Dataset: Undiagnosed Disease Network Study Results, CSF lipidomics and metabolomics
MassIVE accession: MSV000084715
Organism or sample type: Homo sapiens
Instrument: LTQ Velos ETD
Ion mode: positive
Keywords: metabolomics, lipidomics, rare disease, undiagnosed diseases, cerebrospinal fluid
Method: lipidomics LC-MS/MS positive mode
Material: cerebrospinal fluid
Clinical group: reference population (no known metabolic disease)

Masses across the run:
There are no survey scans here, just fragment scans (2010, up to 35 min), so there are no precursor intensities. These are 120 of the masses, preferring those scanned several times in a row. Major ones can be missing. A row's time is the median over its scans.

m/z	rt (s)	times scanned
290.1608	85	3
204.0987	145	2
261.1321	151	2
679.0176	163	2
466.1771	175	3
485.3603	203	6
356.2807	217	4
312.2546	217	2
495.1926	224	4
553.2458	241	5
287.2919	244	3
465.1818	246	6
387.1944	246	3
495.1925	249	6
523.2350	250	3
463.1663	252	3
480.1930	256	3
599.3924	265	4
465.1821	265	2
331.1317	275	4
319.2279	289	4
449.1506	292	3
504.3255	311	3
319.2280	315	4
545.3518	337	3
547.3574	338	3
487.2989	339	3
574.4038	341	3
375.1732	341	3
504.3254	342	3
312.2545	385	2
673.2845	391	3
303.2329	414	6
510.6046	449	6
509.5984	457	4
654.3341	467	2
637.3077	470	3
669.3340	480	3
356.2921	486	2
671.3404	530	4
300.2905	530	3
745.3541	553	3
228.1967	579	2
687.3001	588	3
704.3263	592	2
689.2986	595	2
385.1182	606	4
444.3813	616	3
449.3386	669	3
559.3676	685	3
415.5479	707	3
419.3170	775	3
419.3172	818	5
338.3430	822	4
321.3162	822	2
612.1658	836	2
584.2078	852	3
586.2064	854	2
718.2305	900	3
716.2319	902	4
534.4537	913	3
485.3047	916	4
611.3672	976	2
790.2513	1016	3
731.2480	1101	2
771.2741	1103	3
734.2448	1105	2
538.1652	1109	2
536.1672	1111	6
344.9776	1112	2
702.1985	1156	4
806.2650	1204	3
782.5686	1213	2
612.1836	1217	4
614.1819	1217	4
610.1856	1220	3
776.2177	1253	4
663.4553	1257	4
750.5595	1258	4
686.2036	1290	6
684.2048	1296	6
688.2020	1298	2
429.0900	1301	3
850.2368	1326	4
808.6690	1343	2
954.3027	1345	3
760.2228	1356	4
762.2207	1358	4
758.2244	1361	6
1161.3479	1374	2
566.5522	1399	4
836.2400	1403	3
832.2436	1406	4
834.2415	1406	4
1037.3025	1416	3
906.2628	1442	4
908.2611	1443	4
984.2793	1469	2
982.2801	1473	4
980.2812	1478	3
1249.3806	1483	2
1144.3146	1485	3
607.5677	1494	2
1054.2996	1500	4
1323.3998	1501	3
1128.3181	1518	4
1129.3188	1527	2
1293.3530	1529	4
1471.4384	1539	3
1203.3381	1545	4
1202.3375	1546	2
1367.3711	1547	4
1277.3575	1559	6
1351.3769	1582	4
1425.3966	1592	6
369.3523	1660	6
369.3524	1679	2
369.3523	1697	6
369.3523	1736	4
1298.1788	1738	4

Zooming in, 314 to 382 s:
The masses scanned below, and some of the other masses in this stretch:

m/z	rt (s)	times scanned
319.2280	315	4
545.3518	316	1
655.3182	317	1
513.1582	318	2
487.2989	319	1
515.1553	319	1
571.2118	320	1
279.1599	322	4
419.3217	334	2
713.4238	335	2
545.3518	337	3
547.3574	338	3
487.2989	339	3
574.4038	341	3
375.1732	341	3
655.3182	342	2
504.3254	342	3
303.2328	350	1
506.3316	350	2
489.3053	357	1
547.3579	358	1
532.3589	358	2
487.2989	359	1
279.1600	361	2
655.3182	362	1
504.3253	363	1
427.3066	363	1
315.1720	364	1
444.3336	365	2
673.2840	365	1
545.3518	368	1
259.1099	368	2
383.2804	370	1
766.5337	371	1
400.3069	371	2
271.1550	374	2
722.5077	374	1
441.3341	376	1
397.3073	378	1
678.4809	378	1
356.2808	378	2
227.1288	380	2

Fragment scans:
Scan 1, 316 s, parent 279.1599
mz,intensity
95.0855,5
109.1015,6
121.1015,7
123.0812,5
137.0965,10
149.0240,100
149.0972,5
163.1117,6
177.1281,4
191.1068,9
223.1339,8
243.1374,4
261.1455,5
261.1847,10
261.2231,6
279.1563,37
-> C16H23O4+; most likely C16H22O4 as [M+H]+. No structure assigned. Estimated probability 1.00.
Possible structures for C16H22O4 [M+H]+ (probability): Dibutyl phthalate, CCCCOC(=O)c1ccccc1C(=O)OCCCC 16%; MEHP, CCCCC(CC)COC(=O)c1ccccc1C(=O)O 7%; Octyl hydrogen phthalate, CCCCCCCCOC(=O)c1ccccc1C(=O)O 6%; Diisobutyl phthalate, CC(C)COC(=O)c1ccccc1C(=O)OCC(C)C 6%; Di-tert-butyl phthalate, CC(C)(C)OC(=O)c1ccccc1C(=O)OC(C)(C)C 3%; none of these 62%
Fragment ions: 95.0855: C7H11+; 109.1015: C8H13+; 121.1015: C9H13+; 123.0812: C8H11O+; 137.0965: C9H13O+; 149.0240: C8H5O3+; 149.0972: C10H13O+; 163.1117: C11H15O+; 177.1281: C12H17O+; 191.1068: C12H15O2+ loss of C4H8O2; 223.1339: C13H19O3+ loss of C3H4O; 243.1374: C16H19O2+ loss of 2 H2O; 279.1563: C16H23O4+ (precursor)

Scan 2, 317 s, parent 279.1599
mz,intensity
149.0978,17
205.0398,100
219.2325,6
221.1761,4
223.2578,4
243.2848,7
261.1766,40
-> Ion formula C16H23O4+; adduct and structure open. This scan alone may not settle the call. Much of the strong signal is not assigned to this ion.

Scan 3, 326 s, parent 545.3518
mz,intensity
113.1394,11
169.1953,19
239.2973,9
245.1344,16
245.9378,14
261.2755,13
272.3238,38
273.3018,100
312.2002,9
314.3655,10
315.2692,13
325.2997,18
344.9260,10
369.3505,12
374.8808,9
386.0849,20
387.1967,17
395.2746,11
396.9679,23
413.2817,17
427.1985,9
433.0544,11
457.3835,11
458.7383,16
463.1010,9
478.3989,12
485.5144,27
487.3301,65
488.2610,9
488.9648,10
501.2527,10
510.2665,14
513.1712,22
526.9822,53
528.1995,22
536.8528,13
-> Ion formula probably C31H50N2O4P+. This ion alone may not settle the call.

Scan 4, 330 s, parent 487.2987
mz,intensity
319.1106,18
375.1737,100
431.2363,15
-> Tentatively CC(C)(C)c1cc2c(c(C(C)(C)C)c1)OP(=O)(O)Oc1c(cc(C(C)(C)C)cc1C(C)(C)C)C2 (C29H43O4P, [M+H]+). Estimated probability 0.54.
Possible structures for C29H43O4P [M+H]+ (probability): CC(C)(C)c1cc2c(c(C(C)(C)C)c1)OP(=O)(O)Oc1c(cc(C(C)(C)C)cc1C(C)(C)C)C2 54%; CC(C)(C)c1ccc2c(C(C)(C)C)c1Cc1c(C(C)(C)C)ccc(c1C(C)(C)C)OP(=O)(O)O2 4%; COP1(=O)Oc2c(cc(C(C)(C)C)cc2C(C)(C)C)-c2cc(C(C)(C)C)cc(C(C)(C)C)c2O1 4%; CC(C)(C)c1cc2c(c(C(C)(C)C)c1)Cc1c(cc(C(C)(C)C)cc1C(C)(C)C)OP(=O)(O)O2 4%; none of these 34%
Fragment ions: 319.1106: C17H20O4P+; 375.1737: C21H28O4P+; 431.2363: C25H36O4P+ loss of C4H8

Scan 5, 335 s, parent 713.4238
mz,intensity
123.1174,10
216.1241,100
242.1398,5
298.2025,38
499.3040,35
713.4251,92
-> Ion formula probably C36H61N2O12+. Estimated probability 0.67.
Fragment ions: 123.1174: C9H15+; 216.1241: C10H18NO4+; 242.1398: C12H20NO4+; 298.2025: C16H28NO4+; 499.3040: C25H43N2O8+; 713.4251: C36H61N2O12+ (precursor)

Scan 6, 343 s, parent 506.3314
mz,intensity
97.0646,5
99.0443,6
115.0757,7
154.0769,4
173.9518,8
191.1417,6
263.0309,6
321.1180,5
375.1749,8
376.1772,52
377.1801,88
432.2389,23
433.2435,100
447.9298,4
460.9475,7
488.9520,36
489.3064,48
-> Ion formula probably C29H47NO4P+. What was isolated is the M+2 isotope of that ion.

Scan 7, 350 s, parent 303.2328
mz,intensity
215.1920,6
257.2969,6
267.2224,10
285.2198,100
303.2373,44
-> Ion formula C20H31O2+; adduct and structure open. This scan alone may not settle the call.

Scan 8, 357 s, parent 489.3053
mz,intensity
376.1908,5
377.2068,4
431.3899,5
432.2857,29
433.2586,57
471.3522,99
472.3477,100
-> Ion formula probably C29H44O4P+. What was isolated is the M+2 isotope of that ion.

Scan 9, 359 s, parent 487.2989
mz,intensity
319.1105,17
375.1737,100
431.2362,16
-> Tentatively CC(C)(C)c1cc2c(c(C(C)(C)C)c1)OP(=O)(O)Oc1c(cc(C(C)(C)C)cc1C(C)(C)C)C2 (C29H43O4P, [M+H]+). Estimated probability 0.54.
Possible structures for C29H43O4P [M+H]+ (probability): CC(C)(C)c1cc2c(c(C(C)(C)C)c1)OP(=O)(O)Oc1c(cc(C(C)(C)C)cc1C(C)(C)C)C2 54%; CC(C)(C)c1ccc2c(C(C)(C)C)c1Cc1c(C(C)(C)C)ccc(c1C(C)(C)C)OP(=O)(O)O2 4%; COP1(=O)Oc2c(cc(C(C)(C)C)cc2C(C)(C)C)-c2cc(C(C)(C)C)cc(C(C)(C)C)c2O1 4%; CC(C)(C)c1cc2c(c(C(C)(C)C)c1)Cc1c(cc(C(C)(C)C)cc1C(C)(C)C)OP(=O)(O)O2 4%; none of these 34%
Fragment ions: 319.1105: C17H20O4P+; 375.1737: C21H28O4P+; 431.2362: C25H36O4P+ loss of C4H8

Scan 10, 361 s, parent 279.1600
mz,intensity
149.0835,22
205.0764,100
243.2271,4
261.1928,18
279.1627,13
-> Ion formula C16H23O4+; adduct and structure open. This scan alone may not settle the call. Much of the strong signal is not assigned to this ion.

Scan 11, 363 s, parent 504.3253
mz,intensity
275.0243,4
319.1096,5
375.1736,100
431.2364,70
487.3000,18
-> Appears at about the same time as scan 9, and the two masses fit one molecule, C29H43O4P, as [M+H]+ there and [M+NH4]+ here. That would make the ion C29H47NO4P+.
Possible structures for C29H43O4P [M+NH4]+ (probability): CC(C)(C)c1cc2c(c(C(C)(C)C)c1)OP(=O)(O)Oc1c(cc(C(C)(C)C)cc1C(C)(C)C)C2 47%; none of these 53%
Fragment ions: 319.1096: C17H20O4P+; 375.1736: C21H28O4P+; 431.2364: C25H36O4P+ loss of C4H11N; 487.3000: C29H44O4P+ loss of NH3

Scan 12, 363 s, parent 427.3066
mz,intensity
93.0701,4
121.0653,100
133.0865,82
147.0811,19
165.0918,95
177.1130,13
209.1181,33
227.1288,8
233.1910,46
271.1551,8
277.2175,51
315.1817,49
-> Tentatively CC(C)(C)CC(C)(C)c1ccc(OCCOCCOCCOCCOCCO)cc1 (C24H42O6, [M+H]+). Estimated probability 0.69.
Possible structures for C24H42O6 [M+H]+ (probability): CC(C)(C)CC(C)(C)c1ccc(OCCOCCOCCOCCOCCO)cc1 69%; CCCCCC(C)(C)c1ccc(OCCOCCOCCOCCOCCO)cc1 4%; none of these 27%
Fragment ions: 93.0701: C7H9+; 121.0653: C8H9O+; 147.0811: C10H11O+; 165.0918: C10H13O2+; 209.1181: C12H17O3+; 227.1288: C12H19O4+; 233.1910: C16H25O+; 271.1551: C14H23O5+; 277.2175: C18H29O2+; 315.1817: C16H27O6+

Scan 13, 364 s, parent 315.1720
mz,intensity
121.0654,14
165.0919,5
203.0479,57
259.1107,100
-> C16H28O4P+; most likely C16H27O4P as [M+H]+. No structure assigned. Estimated probability 0.83.
Fragment ions: 121.0654: C8H9O+; 203.0479: C8H12O4P+; 259.1107: C12H20O4P+ loss of C4H8

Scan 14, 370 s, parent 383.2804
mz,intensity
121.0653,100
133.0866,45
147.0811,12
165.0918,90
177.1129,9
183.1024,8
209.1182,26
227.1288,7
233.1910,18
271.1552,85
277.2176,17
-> Likely Triton X-45(n=4), CC(C)(C)CC(C)(C)c1ccc(OCCOCCOCCOCCO)cc1 (C22H38O5, [M+H]+). Estimated probability 0.75.
Possible structures for C22H38O5 [M+H]+ (probability): Triton X-45(n=4), CC(C)(C)CC(C)(C)c1ccc(OCCOCCOCCOCCO)cc1 75%; none of these 25%
Fragment ions: 121.0653: C8H9O+; 147.0811: C10H11O+; 165.0918: C10H13O2+; 183.1024: C10H15O3+; 209.1182: C12H17O3+; 227.1288: C12H19O4+; 233.1910: C16H25O+ (piece *CCOc1ccc(C(C)(C)CC(C)(C)C)cc1); 271.1552: C14H23O5+ (piece *c1ccc(OCCOCCOCCOCCO)cc1); 277.2176: C18H29O2+ (piece *CCOCCOc1ccc(C(C)(C)CC(C)(C)C)cc1)

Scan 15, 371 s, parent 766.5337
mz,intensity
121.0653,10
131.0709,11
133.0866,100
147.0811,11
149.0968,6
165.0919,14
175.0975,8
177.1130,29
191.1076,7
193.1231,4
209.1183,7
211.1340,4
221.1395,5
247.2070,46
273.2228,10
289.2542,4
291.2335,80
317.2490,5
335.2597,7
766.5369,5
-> Tentatively CCCCCCCCCc1ccc(OCCOCCOCCOCCOCCOCCOCCOCCOCCOCCOCCOCCO)cc1 or a related isomer (C39H72O13, [M+NH4]+). Estimated probability 0.53. Class: Phenol ethers.
Possible structures for C39H72O13 [M+NH4]+ (probability): CCCCCCCCCc1ccc(OCCOCCOCCOCCOCCOCCOCCOCCOCCOCCOCCOCCO)cc1 36%; CCC(C)CCC(CC)c1ccc(OCCOCCOCCOCCOCCOCCOCCOCCOCCOCCOCCOCCO)cc1 4%; CCCCCCC(C)(C)c1ccc(OCCOCCOCCOCCOCCOCCOCCOCCOCCOCCOCCOCCO)cc1 3%; none of these 57%
Fragment ions: 121.0653: C8H9O+; 131.0709: C6H11O3+; 133.0866: C6H13O3+; 147.0811: C10H11O+; 149.0968: C10H13O+; 165.0919: C10H13O2+; 175.0975: C8H15O4+; 177.1130: C8H17O4+; 191.1076: C12H15O2+; 193.1231: C12H17O2+; 209.1183: C12H17O3+; 211.1340: C12H19O3+; 221.1395: C10H21O5+; 247.2070: C17H27O+; 273.2228: C19H29O+; 289.2542: C20H33O+; 291.2335: C19H31O2+; 317.2490: C21H33O2+; 335.2597: C21H35O3+; 766.5369: C39H76NO13+ (precursor)

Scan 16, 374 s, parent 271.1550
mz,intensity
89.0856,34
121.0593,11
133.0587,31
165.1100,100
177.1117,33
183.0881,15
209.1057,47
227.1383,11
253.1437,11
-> Ion formula C14H23O5+; adduct and structure open. This scan alone may not settle the call. Much of the strong signal is not assigned to this ion.

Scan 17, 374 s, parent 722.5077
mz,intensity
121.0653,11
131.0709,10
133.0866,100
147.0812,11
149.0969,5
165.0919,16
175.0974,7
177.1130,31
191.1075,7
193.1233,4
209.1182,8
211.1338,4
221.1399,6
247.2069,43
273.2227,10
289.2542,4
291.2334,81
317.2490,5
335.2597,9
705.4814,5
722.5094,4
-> Tentatively CCCCCCCCCc1ccc(OCCOCCOCCOCCOCCOCCOCCOCCOCCOCCOCCO)cc1 or a related isomer (C37H68O12, [M+NH4]+). Estimated probability 0.53.
Possible structures for C37H68O12 [M+NH4]+ (probability): CCCCCCCCCc1ccc(OCCOCCOCCOCCOCCOCCOCCOCCOCCOCCOCCO)cc1 39%; CCCCCCC(C)(C)c1ccc(OCCOCCOCCOCCOCCOCCOCCOCCOCCOCCOCCO)cc1 5%; CCC(C)CCC(CC)c1ccc(OCCOCCOCCOCCOCCOCCOCCOCCOCCOCCOCCO)cc1 5%; CCCCCC(C)(CC)c1ccc(OCCOCCOCCOCCOCCOCCOCCOCCOCCOCCOCCO)cc1 4%; none of these 47%
Fragment ions: 121.0653: C8H9O+; 131.0709: C6H11O3+; 133.0866: C6H13O3+; 147.0812: C10H11O+; 149.0969: C10H13O+; 165.0919: C10H13O2+; 175.0974: C8H15O4+; 177.1130: C8H17O4+; 191.1075: C12H15O2+; 193.1233: C12H17O2+; 209.1182: C12H17O3+; 211.1338: C12H19O3+; 247.2069: C17H27O+; 273.2227: C19H29O+; 289.2542: C20H33O+; 291.2334: C19H31O2+; 317.2490: C21H33O2+; 335.2597: C21H35O3+; 705.4814: C37H69O12+ loss of NH3; 722.5094: C37H72NO12+ (precursor)

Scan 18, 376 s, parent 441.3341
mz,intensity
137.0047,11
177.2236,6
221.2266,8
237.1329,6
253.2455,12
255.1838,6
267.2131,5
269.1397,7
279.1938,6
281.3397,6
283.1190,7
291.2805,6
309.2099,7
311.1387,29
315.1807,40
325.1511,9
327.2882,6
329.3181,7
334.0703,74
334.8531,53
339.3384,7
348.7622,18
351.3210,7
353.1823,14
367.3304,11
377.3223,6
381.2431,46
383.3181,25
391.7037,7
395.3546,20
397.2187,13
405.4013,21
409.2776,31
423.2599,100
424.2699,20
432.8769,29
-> Ion formula C24H45N2O5+; adduct and structure open. This ion alone may not settle the call. Much of the strong signal is not assigned to this ion.

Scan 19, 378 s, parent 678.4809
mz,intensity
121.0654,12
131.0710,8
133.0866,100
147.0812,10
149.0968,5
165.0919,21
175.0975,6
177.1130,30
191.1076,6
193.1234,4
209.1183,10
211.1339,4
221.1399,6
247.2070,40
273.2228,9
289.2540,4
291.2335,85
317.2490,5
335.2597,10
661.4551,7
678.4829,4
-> Tentatively CCCCCCCCCc1ccc(OCCOCCOCCOCCOCCOCCOCCOCCOCCOCCO)cc1 or a related isomer (C35H64O11, [M+NH4]+). Estimated probability 0.53. Class: Phenol ethers.
Possible structures for C35H64O11 [M+NH4]+ (probability): CCCCCCCCCc1ccc(OCCOCCOCCOCCOCCOCCOCCOCCOCCOCCO)cc1 34%; CC(C)CC(C)CC(C)c1ccc(OCCOCCOCCOCCOCCOCCOCCOCCOCCOCCO)cc1 6%; CCC(C)CCC(CC)c1ccc(OCCOCCOCCOCCOCCOCCOCCOCCOCCOCCO)cc1 6%; CCCCCCC(C)(C)c1ccc(OCCOCCOCCOCCOCCOCCOCCOCCOCCOCCO)cc1 4%; CC(C)CCCCCCc1ccc(OCCOCCOCCOCCOCCOCCOCCOCCOCCOCCO)cc1 3%; none of these 47%
Fragment ions: 121.0654: C8H9O+; 131.0710: C6H11O3+; 133.0866: C6H13O3+; 147.0812: C10H11O+; 149.0968: C10H13O+; 165.0919: C10H13O2+; 175.0975: C8H15O4+; 177.1130: C8H17O4+; 191.1076: C12H15O2+; 193.1234: C12H17O2+; 209.1183: C12H17O3+; 211.1339: C12H19O3+; 247.2070: C17H27O+; 273.2228: C19H29O+; 289.2540: C20H33O+; 291.2335: C19H31O2+; 317.2490: C21H33O2+; 335.2597: C21H35O3+; 661.4551: C35H65O11+ loss of NH3; 678.4829: C35H68NO11+ (precursor)

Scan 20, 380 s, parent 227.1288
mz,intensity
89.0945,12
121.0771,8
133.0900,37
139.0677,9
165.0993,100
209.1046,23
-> Ion formula C12H19O4+; adduct and structure open. This scan alone may not settle the call. Much of the strong signal is not assigned to this ion.

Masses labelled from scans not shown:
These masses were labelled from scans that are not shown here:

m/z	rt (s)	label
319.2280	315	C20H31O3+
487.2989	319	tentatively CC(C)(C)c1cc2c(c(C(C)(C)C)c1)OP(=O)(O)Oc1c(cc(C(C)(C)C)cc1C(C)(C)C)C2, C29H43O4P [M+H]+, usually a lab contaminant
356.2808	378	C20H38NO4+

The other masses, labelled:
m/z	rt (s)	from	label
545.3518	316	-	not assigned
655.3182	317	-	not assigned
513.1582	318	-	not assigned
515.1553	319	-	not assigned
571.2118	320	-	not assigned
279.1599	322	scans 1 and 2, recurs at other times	probably C16H22O4 [M+H]+ (perhaps background, or a peak's tail)
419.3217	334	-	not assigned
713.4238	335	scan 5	tentatively C36H61N2O12+
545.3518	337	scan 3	tentatively C31H50N2O4P+
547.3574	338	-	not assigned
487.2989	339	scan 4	tentatively CC(C)(C)c1cc2c(c(C(C)(C)C)c1)OP(=O)(O)Oc1c(cc(C(C)(C)C)cc1C(C)(C)C)C2, C29H43O4P [M+H]+, usually a lab contaminant
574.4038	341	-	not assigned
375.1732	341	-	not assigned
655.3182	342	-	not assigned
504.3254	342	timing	probably [M+NH4]+ of the molecule that gives 487.2989 (C29H43O4P), usually a lab contaminant
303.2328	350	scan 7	probably C20H31O2+
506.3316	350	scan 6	perhaps an isotope peak of C29H47NO4P+
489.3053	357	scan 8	perhaps an isotope peak of C29H44O4P+
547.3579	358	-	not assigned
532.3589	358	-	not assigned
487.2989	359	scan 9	tentatively CC(C)(C)c1cc2c(c(C(C)(C)C)c1)OP(=O)(O)Oc1c(cc(C(C)(C)C)cc1C(C)(C)C)C2, C29H43O4P [M+H]+, usually a lab contaminant
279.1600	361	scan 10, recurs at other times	probably C16H23O4+ (the spectrum may be mixed) (perhaps background, or a peak's tail)
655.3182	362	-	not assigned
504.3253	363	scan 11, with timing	probably [M+NH4]+ of the molecule that gives 487.2989 (C29H43O4P), usually a lab contaminant
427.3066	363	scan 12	tentatively CC(C)(C)CC(C)(C)c1ccc(OCCOCCOCCOCCOCCO)cc1, C24H42O6 [M+H]+, usually a lab contaminant
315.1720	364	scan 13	probably C16H27O4P [M+H]+
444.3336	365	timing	probably [M+NH4]+ of the molecule that gives 427.3066 (tentatively CC(C)(C)CC(C)(C)c1ccc(OCCOCCOCCOCCOCCO)cc1), usually a lab contaminant
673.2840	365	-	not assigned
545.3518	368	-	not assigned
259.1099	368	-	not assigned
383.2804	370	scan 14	likely Triton X-45(n=4), C22H38O5 [M+H]+, usually a lab contaminant
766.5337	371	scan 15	tentatively CCCCCCCCCc1ccc(OCCOCCOCCOCCOCCOCCOCCOCCOCCOCCOCCOCCO)cc1 or an isomer, C39H72O13 [M+NH4]+, usually a lab contaminant
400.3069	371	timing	probably [M+NH4]+ of the molecule that gives 383.2804 (likely Triton X-45(n=4)), usually a lab contaminant
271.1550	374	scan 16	probably C14H23O5+ (the spectrum may be mixed)
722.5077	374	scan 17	tentatively CCCCCCCCCc1ccc(OCCOCCOCCOCCOCCOCCOCCOCCOCCOCCOCCO)cc1 or an isomer, C37H68O12 [M+NH4]+, usually a lab contaminant
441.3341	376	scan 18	probably C24H45N2O5+ (the spectrum may be mixed)
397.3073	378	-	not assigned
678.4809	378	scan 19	tentatively CCCCCCCCCc1ccc(OCCOCCOCCOCCOCCOCCOCCOCCOCCOCCO)cc1 or an isomer, C35H64O11 [M+NH4]+, usually a lab contaminant
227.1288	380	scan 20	probably C12H19O4+ (the spectrum may be mixed)

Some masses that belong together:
- At 339 s, 2 masses probably come from one molecule, tentatively CC(C)(C)c1cc2c(c(C(C)(C)C)c1)OP(=O)(O)Oc1c(cc(C(C)(C)C)cc1C(C)(C)C)C2 (C29H43O4P), usually a lab contaminant: 487.2989 [M+H]+ and 504.3254 [M+NH4]+.
- At 359 s, 2 masses probably come from one molecule, tentatively CC(C)(C)c1cc2c(c(C(C)(C)C)c1)OP(=O)(O)Oc1c(cc(C(C)(C)C)cc1C(C)(C)C)C2 (C29H43O4P), usually a lab contaminant: 487.2989 [M+H]+ and 504.3253 [M+NH4]+.
- At 363 s, 2 masses probably come from one molecule, tentatively CC(C)(C)CC(C)(C)c1ccc(OCCOCCOCCOCCOCCO)cc1 (C24H42O6), usually a lab contaminant: 427.3066 [M+H]+ and 444.3336 [M+NH4]+.
- At 370 s, 2 masses probably come from one molecule, likely Triton X-45(n=4) (C22H38O5), usually a lab contaminant: 383.2804 [M+H]+ and 400.3069 [M+NH4]+.